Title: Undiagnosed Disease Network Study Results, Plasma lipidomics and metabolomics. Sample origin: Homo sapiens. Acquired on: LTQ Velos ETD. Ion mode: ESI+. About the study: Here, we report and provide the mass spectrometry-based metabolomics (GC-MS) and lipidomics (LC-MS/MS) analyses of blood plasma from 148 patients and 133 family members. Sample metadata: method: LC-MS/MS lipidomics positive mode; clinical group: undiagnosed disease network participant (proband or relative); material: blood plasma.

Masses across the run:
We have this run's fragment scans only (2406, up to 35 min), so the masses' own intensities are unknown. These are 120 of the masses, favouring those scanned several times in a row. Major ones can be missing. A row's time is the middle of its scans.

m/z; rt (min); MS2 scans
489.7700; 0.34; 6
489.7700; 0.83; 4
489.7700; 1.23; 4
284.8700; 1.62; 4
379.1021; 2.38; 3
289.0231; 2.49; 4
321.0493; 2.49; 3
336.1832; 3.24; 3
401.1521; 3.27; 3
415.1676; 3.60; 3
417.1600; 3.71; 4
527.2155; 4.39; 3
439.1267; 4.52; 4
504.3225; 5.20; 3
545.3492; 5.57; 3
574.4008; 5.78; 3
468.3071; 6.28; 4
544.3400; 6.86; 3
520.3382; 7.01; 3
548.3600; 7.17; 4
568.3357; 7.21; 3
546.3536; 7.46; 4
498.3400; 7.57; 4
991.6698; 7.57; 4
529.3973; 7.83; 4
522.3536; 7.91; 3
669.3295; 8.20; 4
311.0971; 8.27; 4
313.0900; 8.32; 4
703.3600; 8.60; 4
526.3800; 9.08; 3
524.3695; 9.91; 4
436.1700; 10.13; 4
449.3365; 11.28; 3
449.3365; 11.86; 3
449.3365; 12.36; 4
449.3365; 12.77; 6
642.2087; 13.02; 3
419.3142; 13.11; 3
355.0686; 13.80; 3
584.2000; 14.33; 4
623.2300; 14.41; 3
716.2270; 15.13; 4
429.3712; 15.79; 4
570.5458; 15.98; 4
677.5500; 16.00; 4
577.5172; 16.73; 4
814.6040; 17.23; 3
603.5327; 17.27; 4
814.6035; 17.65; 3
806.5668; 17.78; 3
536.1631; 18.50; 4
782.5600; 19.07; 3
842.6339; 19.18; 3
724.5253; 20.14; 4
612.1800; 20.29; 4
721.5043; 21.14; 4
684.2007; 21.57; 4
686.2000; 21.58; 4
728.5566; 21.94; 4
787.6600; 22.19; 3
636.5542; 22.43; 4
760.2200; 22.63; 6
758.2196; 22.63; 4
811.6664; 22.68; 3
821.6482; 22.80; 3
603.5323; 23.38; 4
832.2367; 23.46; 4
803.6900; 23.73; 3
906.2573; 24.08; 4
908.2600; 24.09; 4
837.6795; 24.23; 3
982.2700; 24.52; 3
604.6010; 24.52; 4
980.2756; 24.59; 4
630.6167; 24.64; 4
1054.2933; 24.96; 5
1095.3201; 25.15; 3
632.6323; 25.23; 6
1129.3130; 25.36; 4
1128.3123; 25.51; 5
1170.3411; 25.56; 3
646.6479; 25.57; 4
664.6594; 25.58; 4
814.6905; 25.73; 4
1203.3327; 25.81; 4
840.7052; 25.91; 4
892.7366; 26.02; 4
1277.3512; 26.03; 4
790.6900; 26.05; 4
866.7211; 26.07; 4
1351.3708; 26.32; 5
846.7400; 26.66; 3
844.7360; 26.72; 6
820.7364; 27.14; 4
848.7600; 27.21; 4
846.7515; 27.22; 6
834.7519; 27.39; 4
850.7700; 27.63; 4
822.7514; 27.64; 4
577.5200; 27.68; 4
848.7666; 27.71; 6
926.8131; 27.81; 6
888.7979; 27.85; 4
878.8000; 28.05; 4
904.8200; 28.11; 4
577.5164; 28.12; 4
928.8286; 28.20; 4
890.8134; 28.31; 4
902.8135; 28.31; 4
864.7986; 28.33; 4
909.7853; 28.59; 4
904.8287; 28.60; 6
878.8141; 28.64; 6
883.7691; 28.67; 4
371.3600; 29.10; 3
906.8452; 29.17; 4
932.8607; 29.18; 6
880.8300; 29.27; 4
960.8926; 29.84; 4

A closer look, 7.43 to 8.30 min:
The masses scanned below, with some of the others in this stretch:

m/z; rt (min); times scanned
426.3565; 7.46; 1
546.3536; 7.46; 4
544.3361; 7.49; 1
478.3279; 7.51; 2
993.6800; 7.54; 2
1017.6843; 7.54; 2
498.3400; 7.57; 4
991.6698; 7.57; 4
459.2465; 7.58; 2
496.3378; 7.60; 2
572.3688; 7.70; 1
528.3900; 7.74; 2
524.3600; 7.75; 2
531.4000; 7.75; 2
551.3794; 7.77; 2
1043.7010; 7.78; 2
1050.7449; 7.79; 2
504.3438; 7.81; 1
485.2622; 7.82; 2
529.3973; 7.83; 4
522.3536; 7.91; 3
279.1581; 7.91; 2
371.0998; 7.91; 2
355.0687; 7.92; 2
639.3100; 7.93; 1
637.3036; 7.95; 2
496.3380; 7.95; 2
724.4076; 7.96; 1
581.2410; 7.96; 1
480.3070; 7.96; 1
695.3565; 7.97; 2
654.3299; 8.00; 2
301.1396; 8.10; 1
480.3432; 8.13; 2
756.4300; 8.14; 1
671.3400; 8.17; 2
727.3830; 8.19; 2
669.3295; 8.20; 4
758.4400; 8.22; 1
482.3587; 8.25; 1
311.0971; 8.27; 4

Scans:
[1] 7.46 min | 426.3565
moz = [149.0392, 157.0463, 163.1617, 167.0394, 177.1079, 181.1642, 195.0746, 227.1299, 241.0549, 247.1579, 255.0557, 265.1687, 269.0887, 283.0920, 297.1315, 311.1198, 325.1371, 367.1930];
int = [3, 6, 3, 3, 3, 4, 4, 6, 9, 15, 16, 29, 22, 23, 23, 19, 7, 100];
Composition C25H48NO4+; not identified further. This scan alone may not settle the call. Some main peaks are unassigned, so the spectrum may be mixed.

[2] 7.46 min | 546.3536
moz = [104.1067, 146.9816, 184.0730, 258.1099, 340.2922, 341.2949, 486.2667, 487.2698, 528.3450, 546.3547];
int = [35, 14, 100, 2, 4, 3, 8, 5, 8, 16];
Likely the lipid LPC 20:3 (C28H52NO7P, [M+H]+).
Assigned peaks: 104.1067 C5H14NO+; 184.0730 C5H15NO4P+; 528.3450 C28H51NO6P+ (H2O lost); 546.3547 C28H53NO7P+ (precursor)

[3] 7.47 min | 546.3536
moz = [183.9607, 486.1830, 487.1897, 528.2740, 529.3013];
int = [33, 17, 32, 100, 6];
Composition C28H53NO7P+; not identified further. This scan alone may not settle the call. Some main peaks are unassigned, so the spectrum may be mixed.

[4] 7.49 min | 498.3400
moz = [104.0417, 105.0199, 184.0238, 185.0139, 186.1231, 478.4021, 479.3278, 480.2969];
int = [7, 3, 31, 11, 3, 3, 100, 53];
Best ion formula, uncertain: C27H48NO7+. This scan alone may not settle the call.

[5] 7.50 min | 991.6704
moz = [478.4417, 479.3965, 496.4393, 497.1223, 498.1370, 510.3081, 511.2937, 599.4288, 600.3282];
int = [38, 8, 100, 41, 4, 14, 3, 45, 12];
Composition C48H101N2O14P2+; not identified further. This scan alone may not settle the call.
Assigned peaks: 479.3965 C25H56N2O4P+; 600.3282 C23H56NO12P2+

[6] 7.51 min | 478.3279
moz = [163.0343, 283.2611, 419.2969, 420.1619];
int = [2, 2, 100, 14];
Composition C24H49NO6P+; not identified further. This scan alone may not settle the call. Some main peaks are unassigned, so the spectrum may be mixed.

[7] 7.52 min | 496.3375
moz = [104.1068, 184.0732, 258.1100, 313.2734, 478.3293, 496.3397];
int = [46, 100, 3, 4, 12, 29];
lysophosphatidylcholine; LPC 16:0; C24H50NO7P; [M+H]+. The spectrum gives chain length, not branching or attachment site.
Assigned peaks: 104.1068 C5H14NO+; 184.0732 C5H15NO4P+; 478.3293 C24H49NO6P+ (H2O lost); 496.3397 C24H51NO7P+ (precursor)

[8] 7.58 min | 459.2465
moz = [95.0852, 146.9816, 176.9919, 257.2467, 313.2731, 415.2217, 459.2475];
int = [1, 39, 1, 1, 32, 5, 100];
Tentatively C=COP(=O)(O)OCC(O)COC(=O)CCCCCCCCCCCCCCC or a related isomer (C21H41O7P, [M+Na]+). Class: Glycerophospholipids.
Structure candidates for C21H41O7P [M+Na]+, most likely first: 0.25 C=COP(=O)(O)OCC(O)COC(=O)CCCCCCCCCCCCCCC; 0.10 CCCCCCCCCCCCCCCC(=O)OCC(O)COP1(=O)OCCO1 (in silico); 0.65 other
Assigned peaks: 146.9816 C2H5NaO4P+; 313.2731 C19H37O3+; 415.2217 C19H37NaO6P+ (C2H4O lost); 459.2475 C21H41NaO7P+ (precursor)

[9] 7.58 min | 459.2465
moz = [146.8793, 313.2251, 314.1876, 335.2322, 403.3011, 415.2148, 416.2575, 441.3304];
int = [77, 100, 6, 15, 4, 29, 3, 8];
Best ion formula, uncertain: C21H41NaO7P+.

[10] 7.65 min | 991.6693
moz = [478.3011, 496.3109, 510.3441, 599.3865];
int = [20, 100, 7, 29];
Comes out with scan 7, and the two masses fit one molecule, C24H50NO7P, as [M+H]+ there and [2M+H]+ here. So this ion is probably C48H101N2O14P2+.

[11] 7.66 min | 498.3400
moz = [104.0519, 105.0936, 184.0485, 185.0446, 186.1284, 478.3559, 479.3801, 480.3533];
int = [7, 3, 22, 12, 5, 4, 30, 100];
Best ion formula, uncertain: C27H48NO7+. This scan alone may not settle the call. Some main peaks are unassigned, so the spectrum may be mixed.

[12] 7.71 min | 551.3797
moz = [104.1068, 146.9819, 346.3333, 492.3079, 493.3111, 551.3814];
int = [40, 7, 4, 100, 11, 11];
Losses from the precursor: C3H9N to 492.3079. Low-mass fragments fit 104.1068 C5H14NO+. Possible markers: 104.1068 (choline). Formula: undetermined. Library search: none.

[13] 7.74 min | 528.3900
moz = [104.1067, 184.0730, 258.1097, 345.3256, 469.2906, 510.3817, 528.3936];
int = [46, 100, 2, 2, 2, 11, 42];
Losses from the precursor: H2O to 510.3817. Low-mass fragments fit 104.1067 C5H14NO+. Possible markers: 104.1067 (choline). Formula: undetermined. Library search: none.

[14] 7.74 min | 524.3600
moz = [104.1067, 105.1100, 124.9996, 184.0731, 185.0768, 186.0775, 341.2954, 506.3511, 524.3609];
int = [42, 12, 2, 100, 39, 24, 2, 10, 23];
Composition C26H53NO7P+; not identified further. Class: Glycerophospholipids. The selected precursor is its M+2 isotope peak.

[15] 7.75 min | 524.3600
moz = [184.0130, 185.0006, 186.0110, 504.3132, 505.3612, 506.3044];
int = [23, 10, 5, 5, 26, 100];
Composition C26H53NO7P+; not identified further. The selected precursor is its M+2 isotope peak.

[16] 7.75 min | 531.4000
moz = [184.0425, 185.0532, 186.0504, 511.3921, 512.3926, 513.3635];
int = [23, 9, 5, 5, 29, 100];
Best ion formula, uncertain: C33H55O5+. This scan alone may not settle the call. Some main peaks are unassigned, so the spectrum may be mixed.

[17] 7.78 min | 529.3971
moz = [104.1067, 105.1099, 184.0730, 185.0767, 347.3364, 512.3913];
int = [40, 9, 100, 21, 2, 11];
Low-mass fragments fit 104.1067 C5H14NO+. Possible markers: 104.1067 (choline). Formula candidates: C25H58N2O7P+ 0.13. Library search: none.

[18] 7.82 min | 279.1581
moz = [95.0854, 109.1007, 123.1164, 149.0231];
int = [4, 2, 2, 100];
Tentatively Dibutyl phthalate, CCCCOC(=O)c1ccccc1C(=O)OCCCC or a related isomer (C16H22O4, [M+H]+). Class: Benzene and substituted derivatives.
Assigned peaks: 149.0231 C8H5O3+

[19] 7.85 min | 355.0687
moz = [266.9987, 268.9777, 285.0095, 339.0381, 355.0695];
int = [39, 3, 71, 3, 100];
Reads as siloxane background ion.

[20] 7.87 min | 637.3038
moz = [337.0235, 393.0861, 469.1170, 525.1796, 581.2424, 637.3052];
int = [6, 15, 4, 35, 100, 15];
Best ion formula, uncertain: C33H51O8P2+. This ion alone may not settle the call.
Assigned peaks: 337.0235 C11H15O8P2+; 393.0861 C15H23O8P2+; 525.1796 C25H35O8P2+; 581.2424 C29H43O8P2+ (C4H8 lost); 637.3052 C33H51O8P2+ (precursor)

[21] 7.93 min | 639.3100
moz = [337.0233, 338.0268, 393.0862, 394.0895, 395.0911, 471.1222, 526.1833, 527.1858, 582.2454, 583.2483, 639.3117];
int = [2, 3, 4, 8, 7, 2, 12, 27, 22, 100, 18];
Losses from the precursor: C4H8 to 583.2483. Formula candidates: C31H47N2O12+ 0.12. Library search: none.

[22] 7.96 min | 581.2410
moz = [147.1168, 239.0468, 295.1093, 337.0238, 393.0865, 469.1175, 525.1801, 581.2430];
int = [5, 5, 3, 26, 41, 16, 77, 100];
Losses from the precursor: C4H8 to 525.1801. Low-mass fragments fit 147.1168 C11H15+. Formula: undetermined. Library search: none.

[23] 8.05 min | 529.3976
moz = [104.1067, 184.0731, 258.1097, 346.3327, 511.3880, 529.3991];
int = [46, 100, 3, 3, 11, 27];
Losses from the precursor: H2O to 511.3880. Formula candidates: C32H53N2O4+ 0.80; C25H58N2O7P+ 0.18. The first would be C32H52N2O4 as [M+H]+. Assuming C32H53N2O4+: fragments: 511.3880 C32H51N2O3+, 104.1067 C5H14NO+. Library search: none.

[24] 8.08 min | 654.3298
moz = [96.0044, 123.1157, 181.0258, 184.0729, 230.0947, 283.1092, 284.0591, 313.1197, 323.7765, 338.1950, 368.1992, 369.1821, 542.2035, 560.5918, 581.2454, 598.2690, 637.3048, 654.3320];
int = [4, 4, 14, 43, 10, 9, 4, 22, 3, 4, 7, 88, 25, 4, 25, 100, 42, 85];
Best ion formula, uncertain: C33H54NO8P2+. This scan alone may not settle the call.
Assigned peaks: 181.0258 C5H10O5P+; 184.0729 C5H15NO4P+; 230.0947 C10H17NO3P+; 283.1092 C14H20O4P+; 313.1197 C15H22O5P+; 368.1992 C19H31NO4P+; 369.1821 C19H30O5P+; 542.2035 C25H38NO8P2+; 598.2690 C29H46NO8P2+ (C4H8 lost); 637.3048 C33H51O8P2+ (NH3 lost); 654.3320 C33H54NO8P2+ (precursor)

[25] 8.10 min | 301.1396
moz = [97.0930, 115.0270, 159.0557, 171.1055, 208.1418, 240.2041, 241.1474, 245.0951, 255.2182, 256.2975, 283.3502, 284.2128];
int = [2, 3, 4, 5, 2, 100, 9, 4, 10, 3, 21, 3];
Composition C16H22NaO4+; not identified further. This ion alone may not settle the call.

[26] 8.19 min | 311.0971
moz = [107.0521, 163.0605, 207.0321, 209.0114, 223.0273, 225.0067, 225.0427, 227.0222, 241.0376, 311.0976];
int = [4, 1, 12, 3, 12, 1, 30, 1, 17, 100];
Reads as siloxane background ion.

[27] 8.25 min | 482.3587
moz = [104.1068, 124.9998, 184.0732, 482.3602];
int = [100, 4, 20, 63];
Likely the lipid LPC O-16:0 (C24H52NO6P, [M+H]+).
Assigned peaks: 104.1068 C5H14NO+; 184.0732 C5H15NO4P+; 482.3602 C24H53NO6P+ (precursor)

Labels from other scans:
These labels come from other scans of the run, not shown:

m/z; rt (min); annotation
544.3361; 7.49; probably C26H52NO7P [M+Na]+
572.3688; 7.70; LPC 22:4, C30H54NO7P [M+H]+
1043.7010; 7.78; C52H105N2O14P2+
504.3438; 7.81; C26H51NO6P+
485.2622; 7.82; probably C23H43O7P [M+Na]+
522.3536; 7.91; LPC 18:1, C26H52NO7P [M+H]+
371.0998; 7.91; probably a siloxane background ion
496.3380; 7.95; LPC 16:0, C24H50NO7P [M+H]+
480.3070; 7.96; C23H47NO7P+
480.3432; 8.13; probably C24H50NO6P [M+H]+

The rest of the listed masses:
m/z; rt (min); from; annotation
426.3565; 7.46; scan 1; probably C25H48NO4+ (the spectrum may be mixed)
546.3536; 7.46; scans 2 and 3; likely LPC 20:3, C28H52NO7P [M+H]+
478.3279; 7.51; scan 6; probably C24H49NO6P+ (the spectrum may be mixed)
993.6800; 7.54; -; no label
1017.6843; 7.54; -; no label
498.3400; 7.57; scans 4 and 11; tentatively C27H48NO7+
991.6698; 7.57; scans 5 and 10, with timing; probably [2M+H]+ of the molecule that gives 496.3378 (LPC 16:0)
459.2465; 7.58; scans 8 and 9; tentatively C=COP(=O)(O)OCC(O)COC(=O)CCCCCCCCCCCCCCC or an isomer, C21H41O7P [M+Na]+
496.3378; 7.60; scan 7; LPC 16:0, C24H50NO7P [M+H]+
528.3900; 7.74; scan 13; no label
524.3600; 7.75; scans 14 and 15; perhaps an isotope peak of C26H53NO7P+
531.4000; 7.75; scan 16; tentatively C33H55O5+ (the spectrum may be mixed)
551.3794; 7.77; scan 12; no label
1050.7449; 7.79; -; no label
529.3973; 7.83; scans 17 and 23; no label
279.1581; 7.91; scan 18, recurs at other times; tentatively Dibutyl phthalate or an isomer, C16H22O4 [M+H]+, usually a lab contaminant (perhaps background, or a peak's tail)
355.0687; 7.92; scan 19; probably a siloxane background ion
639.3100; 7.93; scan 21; no label
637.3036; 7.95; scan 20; tentatively C33H51O8P2+
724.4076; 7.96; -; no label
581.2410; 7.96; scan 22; no label
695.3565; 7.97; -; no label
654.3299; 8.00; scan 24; tentatively C33H54NO8P2+
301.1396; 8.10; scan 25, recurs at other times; probably C16H22NaO4+ (perhaps background, or a peak's tail)
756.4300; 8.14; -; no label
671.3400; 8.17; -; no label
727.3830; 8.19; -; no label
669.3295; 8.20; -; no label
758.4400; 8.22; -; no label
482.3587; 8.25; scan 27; likely LPC O-16:0, C24H52NO6P [M+H]+
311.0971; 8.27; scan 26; probably a siloxane background ion

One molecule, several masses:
- At 7.60 min, 2 masses probably come from one molecule, LPC 16:0 (C24H50NO7P): 496.3378 [M+H]+ and 991.6698 [2M+H]+.